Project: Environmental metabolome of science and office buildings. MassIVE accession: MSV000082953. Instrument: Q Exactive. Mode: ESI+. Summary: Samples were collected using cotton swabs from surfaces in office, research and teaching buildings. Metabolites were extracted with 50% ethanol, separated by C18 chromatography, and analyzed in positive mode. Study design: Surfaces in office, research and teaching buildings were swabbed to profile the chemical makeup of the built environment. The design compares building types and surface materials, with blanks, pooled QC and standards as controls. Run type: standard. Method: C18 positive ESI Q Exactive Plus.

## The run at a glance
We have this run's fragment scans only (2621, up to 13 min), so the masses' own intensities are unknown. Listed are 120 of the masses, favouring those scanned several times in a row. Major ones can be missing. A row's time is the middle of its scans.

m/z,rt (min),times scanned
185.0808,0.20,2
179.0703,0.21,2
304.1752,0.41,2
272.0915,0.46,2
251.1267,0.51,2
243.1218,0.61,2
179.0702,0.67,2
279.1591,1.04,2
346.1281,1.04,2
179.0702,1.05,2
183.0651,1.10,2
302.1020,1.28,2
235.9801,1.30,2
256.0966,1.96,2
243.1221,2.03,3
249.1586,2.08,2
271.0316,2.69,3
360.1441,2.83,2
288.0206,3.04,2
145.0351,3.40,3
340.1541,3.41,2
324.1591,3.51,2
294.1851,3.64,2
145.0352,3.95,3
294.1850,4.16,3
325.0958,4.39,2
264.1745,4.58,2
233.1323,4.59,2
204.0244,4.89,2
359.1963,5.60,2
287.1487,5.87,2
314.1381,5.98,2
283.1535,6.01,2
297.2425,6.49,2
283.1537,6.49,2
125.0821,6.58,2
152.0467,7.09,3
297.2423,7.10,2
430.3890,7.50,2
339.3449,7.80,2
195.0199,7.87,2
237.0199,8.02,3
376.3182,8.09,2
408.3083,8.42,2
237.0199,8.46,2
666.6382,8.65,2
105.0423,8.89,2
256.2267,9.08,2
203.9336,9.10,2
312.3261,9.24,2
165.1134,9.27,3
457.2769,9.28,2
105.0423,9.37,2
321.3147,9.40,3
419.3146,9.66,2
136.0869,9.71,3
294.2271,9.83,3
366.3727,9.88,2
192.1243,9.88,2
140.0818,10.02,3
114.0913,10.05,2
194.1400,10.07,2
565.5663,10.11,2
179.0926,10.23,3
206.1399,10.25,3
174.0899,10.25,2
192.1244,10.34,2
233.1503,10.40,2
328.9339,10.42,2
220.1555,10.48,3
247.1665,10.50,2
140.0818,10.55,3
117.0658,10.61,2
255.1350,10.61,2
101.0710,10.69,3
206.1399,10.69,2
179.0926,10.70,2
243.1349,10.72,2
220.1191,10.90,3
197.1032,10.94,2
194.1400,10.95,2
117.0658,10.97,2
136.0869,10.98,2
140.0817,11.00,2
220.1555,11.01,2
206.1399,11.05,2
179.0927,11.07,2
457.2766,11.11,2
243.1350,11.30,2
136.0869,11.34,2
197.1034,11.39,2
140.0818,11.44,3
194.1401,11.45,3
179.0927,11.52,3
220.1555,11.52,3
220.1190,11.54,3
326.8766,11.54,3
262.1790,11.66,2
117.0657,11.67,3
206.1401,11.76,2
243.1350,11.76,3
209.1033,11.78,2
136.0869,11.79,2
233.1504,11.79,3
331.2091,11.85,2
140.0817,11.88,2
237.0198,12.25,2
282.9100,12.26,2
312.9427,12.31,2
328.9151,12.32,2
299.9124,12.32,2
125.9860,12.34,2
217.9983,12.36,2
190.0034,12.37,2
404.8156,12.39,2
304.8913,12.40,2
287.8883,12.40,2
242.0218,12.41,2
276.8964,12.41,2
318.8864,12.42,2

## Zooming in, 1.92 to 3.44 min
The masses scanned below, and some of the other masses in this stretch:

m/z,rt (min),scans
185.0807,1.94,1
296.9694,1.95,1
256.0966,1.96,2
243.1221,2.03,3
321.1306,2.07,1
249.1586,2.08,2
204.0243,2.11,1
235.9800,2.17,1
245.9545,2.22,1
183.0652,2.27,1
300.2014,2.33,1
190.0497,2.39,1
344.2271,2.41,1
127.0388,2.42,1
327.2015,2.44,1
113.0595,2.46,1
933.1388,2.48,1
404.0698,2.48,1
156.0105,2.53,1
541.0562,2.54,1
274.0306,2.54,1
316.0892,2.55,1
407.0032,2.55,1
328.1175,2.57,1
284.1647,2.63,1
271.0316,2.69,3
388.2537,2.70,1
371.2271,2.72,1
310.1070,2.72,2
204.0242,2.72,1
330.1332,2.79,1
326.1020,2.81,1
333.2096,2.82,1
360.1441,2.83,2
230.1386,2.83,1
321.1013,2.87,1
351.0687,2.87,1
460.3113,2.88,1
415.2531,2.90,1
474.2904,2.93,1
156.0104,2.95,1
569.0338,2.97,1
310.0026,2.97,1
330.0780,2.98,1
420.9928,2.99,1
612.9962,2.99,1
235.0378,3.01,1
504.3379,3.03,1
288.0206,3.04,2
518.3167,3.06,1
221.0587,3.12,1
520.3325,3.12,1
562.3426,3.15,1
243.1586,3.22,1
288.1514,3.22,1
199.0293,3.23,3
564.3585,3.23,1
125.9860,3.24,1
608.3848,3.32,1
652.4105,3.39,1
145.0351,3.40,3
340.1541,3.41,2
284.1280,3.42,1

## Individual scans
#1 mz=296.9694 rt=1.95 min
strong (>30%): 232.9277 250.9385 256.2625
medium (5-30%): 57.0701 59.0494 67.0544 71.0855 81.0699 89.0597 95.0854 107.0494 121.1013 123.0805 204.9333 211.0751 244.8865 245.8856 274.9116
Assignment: Reads as inorganic or metal-containing ion. This scan alone may not settle the call. (p = 0.78)

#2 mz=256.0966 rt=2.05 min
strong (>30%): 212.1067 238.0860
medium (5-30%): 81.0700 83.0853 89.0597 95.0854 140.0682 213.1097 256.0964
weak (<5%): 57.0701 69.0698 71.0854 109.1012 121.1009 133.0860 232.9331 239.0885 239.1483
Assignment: Ion C15H14NO3+, likely [M+H]+ of C15H13NO3; structure open. (p = 0.76).
Peak formulas, by exact mass:
69.0698 C5H9+ (loss of C10H5NO3)
81.0700 C6H9+ (loss of C9H5NO3)
212.1067 C14H14NO+ (loss of CO2)
238.0860 C15H12NO2+ (loss of H2O)
256.0964 C15H14NO3+ precursor

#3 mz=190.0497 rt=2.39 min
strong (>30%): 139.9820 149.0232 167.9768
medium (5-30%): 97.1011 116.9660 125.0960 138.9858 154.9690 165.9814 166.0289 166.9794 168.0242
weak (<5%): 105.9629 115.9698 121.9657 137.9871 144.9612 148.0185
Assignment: Ion formula probably C10H8NO3+. This ion alone may not settle the call. Some main peaks are unassigned, so the spectrum may be mixed.

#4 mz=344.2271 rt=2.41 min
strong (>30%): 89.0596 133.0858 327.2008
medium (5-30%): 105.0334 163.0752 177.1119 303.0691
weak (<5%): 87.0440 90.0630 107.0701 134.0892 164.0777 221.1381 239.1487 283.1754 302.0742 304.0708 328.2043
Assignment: heptaethylene glycol, OCCOCCOCCOCCOCCOCCOCCO; C14H30O8, [M+NH4]+. No standard was run. (p = 0.94). Class: Organooxygen compounds.
Peak formulas, by exact mass:
89.0596 C4H9O2+
105.0334 C7H5O+
133.0858 C6H13O3+
163.0752 C10H11O2+
177.1119 C8H17O4+
327.2008 C14H31O8+ (loss of NH3)
Candidates for C14H30O8 [M+NH4]+, with the chance of each:
heptaethylene glycol, OCCOCCOCCOCCOCCOCCOCCO 0.94
not listed 0.06

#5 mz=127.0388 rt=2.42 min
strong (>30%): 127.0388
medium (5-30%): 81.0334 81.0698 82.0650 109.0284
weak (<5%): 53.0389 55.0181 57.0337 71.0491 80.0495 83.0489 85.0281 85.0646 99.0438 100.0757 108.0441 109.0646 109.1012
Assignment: Ion formula C6H7O3+; adduct and structure open. (p = 1.00).
Peak formulas, by exact mass:
53.0389 C4H5+ (loss of C2H2O3)
55.0181 C3H3O+ (loss of C3H4O2)
57.0337 C3H5O+ (loss of C3H2O2)
71.0491 C4H7O+ (loss of C2O2)
81.0334 C5H5O+ (loss of CH2O2)
83.0489 C5H7O+ (loss of CO2)
85.0281 C4H5O2+ (loss of C2H2O)
99.0438 C5H7O2+ (loss of CO)
109.0284 C6H5O2+ (loss of H2O)
127.0388 C6H7O3+ precursor

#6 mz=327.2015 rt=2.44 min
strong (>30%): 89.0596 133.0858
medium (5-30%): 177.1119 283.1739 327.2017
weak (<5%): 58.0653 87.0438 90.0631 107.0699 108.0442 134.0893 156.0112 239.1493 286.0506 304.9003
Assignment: Appears at about the same time as scan 4, and together they fit one molecule, C14H30O8, as [M+NH4]+ there and [M+H]+ here. That would make the ion C14H31O8+.
Peak formulas, by exact mass:
89.0596 C4H9O2+
133.0858 C6H13O3+ (loss of C8H18O5)
177.1119 C8H17O4+ (loss of C6H14O4)
283.1739 C12H27O7+ (loss of C2H4O)
327.2017 C14H31O8+ precursor

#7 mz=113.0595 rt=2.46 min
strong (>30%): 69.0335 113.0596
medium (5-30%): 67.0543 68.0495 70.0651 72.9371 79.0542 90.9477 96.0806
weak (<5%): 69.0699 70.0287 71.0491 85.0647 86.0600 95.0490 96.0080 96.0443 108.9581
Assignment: Ion formula C6H9O2+; adduct and structure open. May be an in-source fragment. (p = 1.00).
Peak formulas, by exact mass:
67.0543 C5H7+ (loss of CH2O2)
69.0335 C4H5O+ (loss of C2H4O)
69.0699 C5H9+ (loss of CO2)
71.0491 C4H7O+ (loss of C2H2O)
85.0647 C5H9O+ (loss of CO)
95.0490 C6H7O+ (loss of H2O)
113.0596 C6H9O2+ precursor

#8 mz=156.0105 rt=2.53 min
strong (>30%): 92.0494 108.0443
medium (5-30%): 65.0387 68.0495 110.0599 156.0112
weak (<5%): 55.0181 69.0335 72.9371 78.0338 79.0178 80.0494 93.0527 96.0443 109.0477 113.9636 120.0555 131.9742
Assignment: Sulfanilic acid, Nc1ccc(S(=O)(=O)O)cc1; C6H7NO3S, [M+H-H2O]+. No standard was run. (p = 0.99). Class: Benzene and substituted derivatives.
Peak formulas, by exact mass:
65.0387 C5H5+ (loss of CHNO2S)
68.0495 C4H6N+ (loss of C2O2S)
79.0178 C5H3O+ (loss of CH3NOS)
92.0494 C6H6N+ (loss of O2S)
108.0443 C6H6NO+ (loss of OS)
156.0112 C6H6NO2S+ precursor
Candidates for C6H7NO3S [M+H-H2O]+, with the chance of each:
Sulfanilic acid, Nc1ccc(S(=O)(=O)O)cc1 0.99
not listed 0.01

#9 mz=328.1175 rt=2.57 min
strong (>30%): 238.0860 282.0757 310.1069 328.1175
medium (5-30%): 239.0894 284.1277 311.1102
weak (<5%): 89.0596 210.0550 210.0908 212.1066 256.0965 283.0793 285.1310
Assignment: Ion C18H18NO5+, likely [M+H]+ of C18H17NO5; structure open. (p = 0.98).
Peak formulas, by exact mass:
238.0860 C15H12NO2+ (loss of C3H6O3)
282.0757 C16H12NO4+ (loss of C2H6O)
284.1277 C17H18NO3+ (loss of CO2)
310.1069 C18H16NO4+ (loss of H2O)
328.1175 C18H18NO5+ precursor

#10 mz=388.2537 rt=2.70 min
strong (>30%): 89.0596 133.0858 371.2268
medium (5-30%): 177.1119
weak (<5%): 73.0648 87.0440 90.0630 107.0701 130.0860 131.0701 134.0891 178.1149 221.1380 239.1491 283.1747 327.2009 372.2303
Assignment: Octaethylene glycol, OCCOCCOCCOCCOCCOCCOCCOCCO; C16H34O9, [M+NH4]+. No standard was run. (p = 0.91). Class: Organooxygen compounds.
Peak formulas, by exact mass:
89.0596 C4H9O2+
133.0858 C6H13O3+
177.1119 C8H17O4+
371.2268 C16H35O9+ (loss of NH3)
Candidates for C16H34O9 [M+NH4]+, with the chance of each:
Octaethylene glycol, OCCOCCOCCOCCOCCOCCOCCOCCO 0.91
not listed 0.09

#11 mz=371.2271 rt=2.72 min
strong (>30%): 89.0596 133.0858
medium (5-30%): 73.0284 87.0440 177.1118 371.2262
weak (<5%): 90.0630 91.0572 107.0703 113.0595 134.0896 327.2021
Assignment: Appears at about the same time as scan 10, and together they fit one molecule, C16H34O9, as [M+NH4]+ there and [M+H]+ here. Octaethylene glycol, OCCOCCOCCOCCOCCOCCOCCOCCO; C16H34O9, [M+H]+. No standard was run. (p = 0.91). Class: Organooxygen compounds.
Peak formulas, by exact mass:
73.0284 C3H5O2+
87.0440 C4H7O2+
89.0596 C4H9O2+
133.0858 C6H13O3+
177.1118 C8H17O4+ (loss of C8H18O5)
371.2262 C16H35O9+ precursor
Candidates for C16H34O9 [M+H]+, with the chance of each:
Octaethylene glycol, OCCOCCOCCOCCOCCOCCOCCOCCO 0.91
not listed 0.09

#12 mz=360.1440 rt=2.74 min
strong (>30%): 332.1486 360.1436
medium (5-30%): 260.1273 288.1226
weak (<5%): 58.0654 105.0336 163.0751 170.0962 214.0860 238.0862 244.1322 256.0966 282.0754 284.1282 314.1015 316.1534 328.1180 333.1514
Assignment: Ion formula C19H22NO6+; adduct and structure open. (p = 0.99).
Peak formulas, by exact mass:
105.0336 C7H5O+
163.0751 C10H11O2+ (loss of C9H11NO4)
170.0962 C12H12N+ (loss of C7H10O6)
214.0860 C13H12NO2+ (loss of C6H10O4)
238.0862 C15H12NO2+ (loss of C4H10O4)
256.0966 C15H14NO3+ (loss of C4H8O3)
260.1273 C15H18NO3+ (loss of C4H4O3)
282.0754 C16H12NO4+
284.1282 C17H18NO3+ (loss of C2H4O3)
288.1226 C16H18NO4+ (loss of C3H4O2)
314.1015 C17H16NO5+ (loss of C2H6O)
316.1534 C18H22NO4+ (loss of CO2)
328.1180 C18H18NO5+ (loss of CH4O)
332.1486 C18H22NO5+ (loss of CO)
360.1436 C19H22NO6+ precursor

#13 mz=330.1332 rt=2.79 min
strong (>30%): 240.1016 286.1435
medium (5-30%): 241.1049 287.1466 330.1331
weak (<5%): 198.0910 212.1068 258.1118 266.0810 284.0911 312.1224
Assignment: Ion C18H20NO5+, likely [M+H]+ of C18H19NO5; structure open. (p = 0.74).
Peak formulas, by exact mass:
212.1068 C14H14NO+ (loss of C4H6O4)
240.1016 C15H14NO2+ (loss of C3H6O3)
286.1435 C17H20NO3+ (loss of CO2)
330.1331 C18H20NO5+ precursor

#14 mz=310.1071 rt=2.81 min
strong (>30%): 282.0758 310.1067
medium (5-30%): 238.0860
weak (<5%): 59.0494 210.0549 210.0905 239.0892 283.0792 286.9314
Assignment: Ion formula probably C18H16NO4+. (p = 0.58).
Peak formulas, by exact mass:
210.0549 C13H8NO2+ (loss of C5H8O2)
238.0860 C15H12NO2+ (loss of C3H4O2)
282.0758 C16H12NO4+ (loss of C2H4)
310.1067 C18H16NO4+ precursor

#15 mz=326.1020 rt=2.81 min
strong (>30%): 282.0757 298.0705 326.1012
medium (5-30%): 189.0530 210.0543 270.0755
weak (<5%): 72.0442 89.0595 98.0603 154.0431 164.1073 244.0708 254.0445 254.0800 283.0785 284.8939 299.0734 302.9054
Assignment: Ion formula C18H16NO5+; adduct and structure open. (p = 0.95).
Peak formulas, by exact mass:
72.0442 C3H6NO+
98.0603 C5H8NO+
210.0543 C13H8NO2+ (loss of C5H8O3)
254.0445 C14H8NO4+ (loss of C4H8O)
254.0800 C15H12NO3+ (loss of C3H4O2)
270.0755 C15H12NO4+ (loss of C3H4O)
282.0757 C16H12NO4+ (loss of C2H4O)
298.0705 C16H12NO5+ (loss of C2H4)
326.1012 C18H16NO5+ precursor

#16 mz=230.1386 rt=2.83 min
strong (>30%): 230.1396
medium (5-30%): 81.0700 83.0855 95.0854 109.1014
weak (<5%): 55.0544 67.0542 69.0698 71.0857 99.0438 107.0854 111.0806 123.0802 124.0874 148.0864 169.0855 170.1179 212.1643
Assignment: Ion formula C11H20NO4+; adduct and structure open. (p = 0.98).
Peak formulas, by exact mass:
55.0544 C4H7+ (loss of C7H13NO4)
67.0542 C5H7+ (loss of C6H13NO4)
69.0698 C5H9+ (loss of C6H11NO4)
71.0857 C5H11+ (loss of C6H9NO4)
81.0700 C6H9+ (loss of C5H11NO4)
83.0855 C6H11+ (loss of C5H9NO4)
95.0854 C7H11+ (loss of C4H9NO4)
99.0438 C5H7O2+ (loss of C6H13NO2)
107.0854 C8H11+ (loss of C3H9NO4)
109.1014 C8H13+ (loss of C3H7NO4)
111.0806 C7H11O+ (loss of C4H9NO3)
123.0802 C8H11O+ (loss of C3H9NO3)
169.0855 C9H13O3+ (loss of C2H7NO)
170.1179 C9H16NO2+ (loss of C2H4O2)
230.1396 C11H20NO4+ precursor

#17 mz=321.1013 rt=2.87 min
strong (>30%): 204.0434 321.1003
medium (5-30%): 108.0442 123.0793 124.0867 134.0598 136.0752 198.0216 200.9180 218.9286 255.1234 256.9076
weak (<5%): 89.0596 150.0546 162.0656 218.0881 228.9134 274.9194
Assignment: Level 3: C14H16N4O3S | [M+H]+ | N4-Acetylsulfamethazine or isomer | CC(O)=Nc1ccc(S(=O)(=O)Nc2nc(C)cc(C)n2)cc1. (Benzenoids / Benzene and substituted derivatives).
Peak formulas, by exact mass:
123.0793 C6H9N3+•
124.0867 C6H10N3+ (loss of C8H7NO3S)
134.0598 C8H8NO+ (loss of C6H9N3O2S)
136.0752 C8H10NO+ (loss of C6H7N3O2S)
150.0546 C8H8NO2+ (loss of C6H9N3OS)
162.0656 C8H8N3O+ (loss of C6H9NO2S)
198.0216 C8H8NO3S+ (loss of C6H9N3)
204.0434 C6H10N3O3S+ (loss of C8H7N)
255.1234 C14H15N4O+ (loss of H2O2S)
321.1003 C14H17N4O3S+ precursor

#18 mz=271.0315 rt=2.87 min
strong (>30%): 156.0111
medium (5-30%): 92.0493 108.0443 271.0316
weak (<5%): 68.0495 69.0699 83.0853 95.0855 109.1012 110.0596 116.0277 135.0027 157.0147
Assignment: [M+H]+ of sulfamethizole (C9H10N4O2S2); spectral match. Cc1nnc(NS(=O)(=O)c2ccc(N)cc2)s1. Belongs to Benzene and substituted derivatives.
Peak formulas, by exact mass:
92.0493 C6H6N+ (loss of C3H5N3O2S2)
108.0443 C6H6NO+ (loss of C3H5N3OS2)
110.0596 C6H8NO+ (loss of C3H3N3OS2)
116.0277 C3H6N3S+ (loss of C6H5NO2S)
156.0111 C6H6NO2S+ (loss of C3H5N3S)
271.0316 C9H11N4O2S2+ precursor

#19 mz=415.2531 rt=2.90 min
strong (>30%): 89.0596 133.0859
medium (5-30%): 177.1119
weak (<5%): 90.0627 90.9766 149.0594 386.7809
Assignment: Nonaethylene glycol, OCCOCCOCCOCCOCCOCCOCCOCCOCCO; C18H38O10, [M+H]+. No standard was run. (p = 0.91). Class: Organooxygen compounds.
Peak formulas, by exact mass:
89.0596 C4H9O2+
133.0859 C6H13O3+
177.1119 C8H17O4+
Candidates for C18H38O10 [M+H]+, with the chance of each:
Nonaethylene glycol, OCCOCCOCCOCCOCCOCCOCCOCCOCCO 0.91
not listed 0.09

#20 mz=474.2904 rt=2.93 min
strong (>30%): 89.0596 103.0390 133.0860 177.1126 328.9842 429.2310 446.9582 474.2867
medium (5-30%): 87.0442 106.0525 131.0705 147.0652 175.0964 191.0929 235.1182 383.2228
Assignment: Ion C20H44NO11+, likely [M+NH4]+ of C20H40O11; structure open. (p = 0.94).
Peak formulas, by exact mass:
87.0442 C4H7O2+
89.0596 C4H9O2+
103.0390 C4H7O3+
131.0705 C6H11O3+
133.0860 C6H13O3+
147.0652 C6H11O4+
175.0964 C8H15O4+
177.1126 C8H17O4+
235.1182 C10H19O6+
429.2310 C18H37O11+ (loss of C2H7N)
474.2867 C20H44NO11+ precursor
Candidates for C20H40O11 [M+NH4]+, with the chance of each:
CCOC(=O)COCCOCCOCCOCCOCCOCCOCCOCCO (in silico) 0.19
not listed 0.81

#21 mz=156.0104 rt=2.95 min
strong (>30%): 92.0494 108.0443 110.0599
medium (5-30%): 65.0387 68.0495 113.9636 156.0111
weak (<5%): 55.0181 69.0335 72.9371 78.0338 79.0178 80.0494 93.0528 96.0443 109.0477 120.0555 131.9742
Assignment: Sulfanilic acid, Nc1ccc(S(=O)(=O)O)cc1; C6H7NO3S, [M+H-H2O]+. No standard was run. (p = 0.98). Class: Benzene and substituted derivatives.
Peak formulas, by exact mass:
65.0387 C5H5+ (loss of CHNO2S)
68.0495 C4H6N+ (loss of C2O2S)
79.0178 C5H3O+ (loss of CH3NOS)
92.0494 C6H6N+ (loss of O2S)
96.0443 C5H6NO+ (loss of COS)
108.0443 C6H6NO+ (loss of OS)
113.9636 C3NO2S+ (loss of C3H6)
156.0111 C6H6NO2S+ precursor
Candidates for C6H7NO3S [M+H-H2O]+, with the chance of each:
Sulfanilic acid, Nc1ccc(S(=O)(=O)O)cc1 0.98
not listed 0.02

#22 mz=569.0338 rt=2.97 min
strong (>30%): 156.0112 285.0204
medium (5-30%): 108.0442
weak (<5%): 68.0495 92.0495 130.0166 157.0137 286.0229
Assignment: Ion formula C20H19Cl2N8O4S2+; adduct and structure open. (p = 1.00). Class: Benzene and substituted derivatives.
Peak formulas, by exact mass:
92.0495 C6H6N+
108.0442 C6H6NO+

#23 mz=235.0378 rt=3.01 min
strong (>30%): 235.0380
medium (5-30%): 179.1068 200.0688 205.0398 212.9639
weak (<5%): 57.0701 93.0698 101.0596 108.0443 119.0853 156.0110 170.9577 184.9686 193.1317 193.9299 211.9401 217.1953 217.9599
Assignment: Ion formula probably C10H8ClN4O+. The call may need more than this one scan.

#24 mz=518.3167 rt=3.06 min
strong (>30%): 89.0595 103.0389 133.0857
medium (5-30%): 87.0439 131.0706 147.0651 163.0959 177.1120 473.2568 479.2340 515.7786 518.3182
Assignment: Ion C22H48NO12+, likely [M+NH4]+ of C22H44O12; structure open. (p = 0.93). Class: Carboxylic acids and derivatives.
Peak formulas, by exact mass:
87.0439 C4H7O2+
89.0595 C4H9O2+
103.0389 C4H7O3+
131.0706 C6H11O3+
133.0857 C6H13O3+
147.0651 C6H11O4+
163.0959 C7H15O4+
177.1120 C8H17O4+
473.2568 C20H41O12+ (loss of C2H7N)
518.3182 C22H48NO12+ precursor
Candidates for C22H44O12 [M+NH4]+, with the chance of each:
CCOC(=O)COCCOCCOCCOCCOCCOCCOCCOCCOCCO (in silico) 0.20
COC(=O)CCOCCOCCOCCOCCOCCOCCOCCOCCOCCO 0.03
not listed 0.77

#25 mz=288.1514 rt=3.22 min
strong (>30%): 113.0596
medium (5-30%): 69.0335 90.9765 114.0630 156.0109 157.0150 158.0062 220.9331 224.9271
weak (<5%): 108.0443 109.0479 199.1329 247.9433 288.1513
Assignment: By mass alone: 69.0335 C4H5O+.

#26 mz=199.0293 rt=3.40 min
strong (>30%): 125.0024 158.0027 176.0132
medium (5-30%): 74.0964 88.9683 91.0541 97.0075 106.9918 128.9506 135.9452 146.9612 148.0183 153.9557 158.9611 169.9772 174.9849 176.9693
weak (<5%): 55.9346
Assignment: Unknown.

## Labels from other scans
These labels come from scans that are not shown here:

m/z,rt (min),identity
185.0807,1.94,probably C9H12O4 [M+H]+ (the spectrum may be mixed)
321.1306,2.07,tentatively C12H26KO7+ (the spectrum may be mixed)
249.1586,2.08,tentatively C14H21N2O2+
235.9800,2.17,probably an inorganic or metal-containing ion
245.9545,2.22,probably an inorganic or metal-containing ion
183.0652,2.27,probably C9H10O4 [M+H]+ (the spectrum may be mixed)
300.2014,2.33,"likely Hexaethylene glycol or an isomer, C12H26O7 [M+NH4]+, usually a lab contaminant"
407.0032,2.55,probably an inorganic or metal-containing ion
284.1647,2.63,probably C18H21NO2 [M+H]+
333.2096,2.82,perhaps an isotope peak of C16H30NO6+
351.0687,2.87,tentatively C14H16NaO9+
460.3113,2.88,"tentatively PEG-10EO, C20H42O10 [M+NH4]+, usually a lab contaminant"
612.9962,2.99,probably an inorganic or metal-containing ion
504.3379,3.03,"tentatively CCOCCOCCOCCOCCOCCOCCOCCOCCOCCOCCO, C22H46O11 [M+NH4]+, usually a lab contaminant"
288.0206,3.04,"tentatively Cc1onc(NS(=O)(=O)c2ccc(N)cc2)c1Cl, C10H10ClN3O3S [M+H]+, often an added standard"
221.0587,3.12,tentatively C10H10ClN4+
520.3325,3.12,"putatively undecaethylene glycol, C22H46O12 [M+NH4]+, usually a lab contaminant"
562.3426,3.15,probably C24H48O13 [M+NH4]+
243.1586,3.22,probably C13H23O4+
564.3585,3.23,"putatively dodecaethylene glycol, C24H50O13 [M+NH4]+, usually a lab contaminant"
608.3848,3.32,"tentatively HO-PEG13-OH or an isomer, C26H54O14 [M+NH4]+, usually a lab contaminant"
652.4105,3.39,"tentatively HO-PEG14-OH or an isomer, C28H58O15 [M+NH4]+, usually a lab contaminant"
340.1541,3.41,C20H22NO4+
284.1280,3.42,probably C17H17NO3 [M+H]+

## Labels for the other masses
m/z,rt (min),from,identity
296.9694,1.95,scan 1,probably an inorganic or metal-containing ion
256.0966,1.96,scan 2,probably C15H13NO3 [M+H]+
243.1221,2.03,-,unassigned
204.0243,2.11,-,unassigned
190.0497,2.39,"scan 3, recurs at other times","tentatively C10H8NO3+ (the spectrum may be mixed) (perhaps background, or a peak's tail)"
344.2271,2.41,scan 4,"heptaethylene glycol, C14H30O8 [M+NH4]+, usually a lab contaminant"
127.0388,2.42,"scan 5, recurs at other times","C6H7O3+ (perhaps background, or a peak's tail)"
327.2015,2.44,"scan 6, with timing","probably [M+H]+ of the molecule that gives 344.2271 (heptaethylene glycol), usually a lab contaminant"
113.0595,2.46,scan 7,C6H9O2+
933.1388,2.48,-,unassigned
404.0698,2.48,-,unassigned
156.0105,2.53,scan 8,"Sulfanilic acid, C6H7NO3S [M+H-H2O]+, usually a lab contaminant"
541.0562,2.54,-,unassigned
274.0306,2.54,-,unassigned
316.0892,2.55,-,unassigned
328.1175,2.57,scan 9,probably C18H17NO5 [M+H]+
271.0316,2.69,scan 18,"putatively sulfamethizole, C9H10N4O2S2 [M+H]+, often an added standard"
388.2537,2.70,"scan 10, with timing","probably [M+NH4]+ of the molecule that gives 371.2271 (Octaethylene glycol), usually a lab contaminant"
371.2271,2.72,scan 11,"Octaethylene glycol, C16H34O9 [M+H]+, usually a lab contaminant"
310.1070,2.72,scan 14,tentatively C18H16NO4+
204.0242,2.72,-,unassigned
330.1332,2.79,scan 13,probably C18H19NO5 [M+H]+
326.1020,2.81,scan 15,C18H16NO5+
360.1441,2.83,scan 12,C19H22NO6+
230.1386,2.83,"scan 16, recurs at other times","C11H20NO4+ (perhaps background, or a peak's tail)"
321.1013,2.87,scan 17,"tentatively N4-Acetylsulfamethazine or an isomer, C14H16N4O3S [M+H]+"
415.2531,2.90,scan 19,"Nonaethylene glycol, C18H38O10 [M+H]+, usually a lab contaminant"
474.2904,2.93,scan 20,probably C20H40O11 [M+NH4]+
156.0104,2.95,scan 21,"Sulfanilic acid, C6H7NO3S [M+H-H2O]+, usually a lab contaminant"
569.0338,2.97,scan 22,C20H19Cl2N8O4S2+
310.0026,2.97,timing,"probably [M+Na]+ of the molecule that gives 288.0206 (tentatively Cc1onc(NS(=O)(=O)c2ccc(N)cc2)c1Cl), often an added standard"
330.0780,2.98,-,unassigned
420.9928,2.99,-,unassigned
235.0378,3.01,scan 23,tentatively C10H8ClN4O+
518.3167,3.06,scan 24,probably C22H44O12 [M+NH4]+
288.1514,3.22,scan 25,unassigned
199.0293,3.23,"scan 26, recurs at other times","unassigned (perhaps background, or a peak's tail)"
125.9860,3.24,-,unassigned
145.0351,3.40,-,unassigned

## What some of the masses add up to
- At 2.41 min, 2 masses probably come from one molecule, heptaethylene glycol (C14H30O8), usually a lab contaminant: 344.2271 [M+NH4]+ and 327.2015 [M+H]+.
- At 2.72 min, 2 masses probably come from one molecule, Octaethylene glycol (C16H34O9), usually a lab contaminant: 371.2271 [M+H]+ and 388.2537 [M+NH4]+.
- At 3.04 min, 2 masses probably come from one molecule, tentatively Cc1onc(NS(=O)(=O)c2ccc(N)cc2)c1Cl (C10H10ClN3O3S), often an added standard: 288.0206 [M+H]+ and 310.0026 [M+Na]+.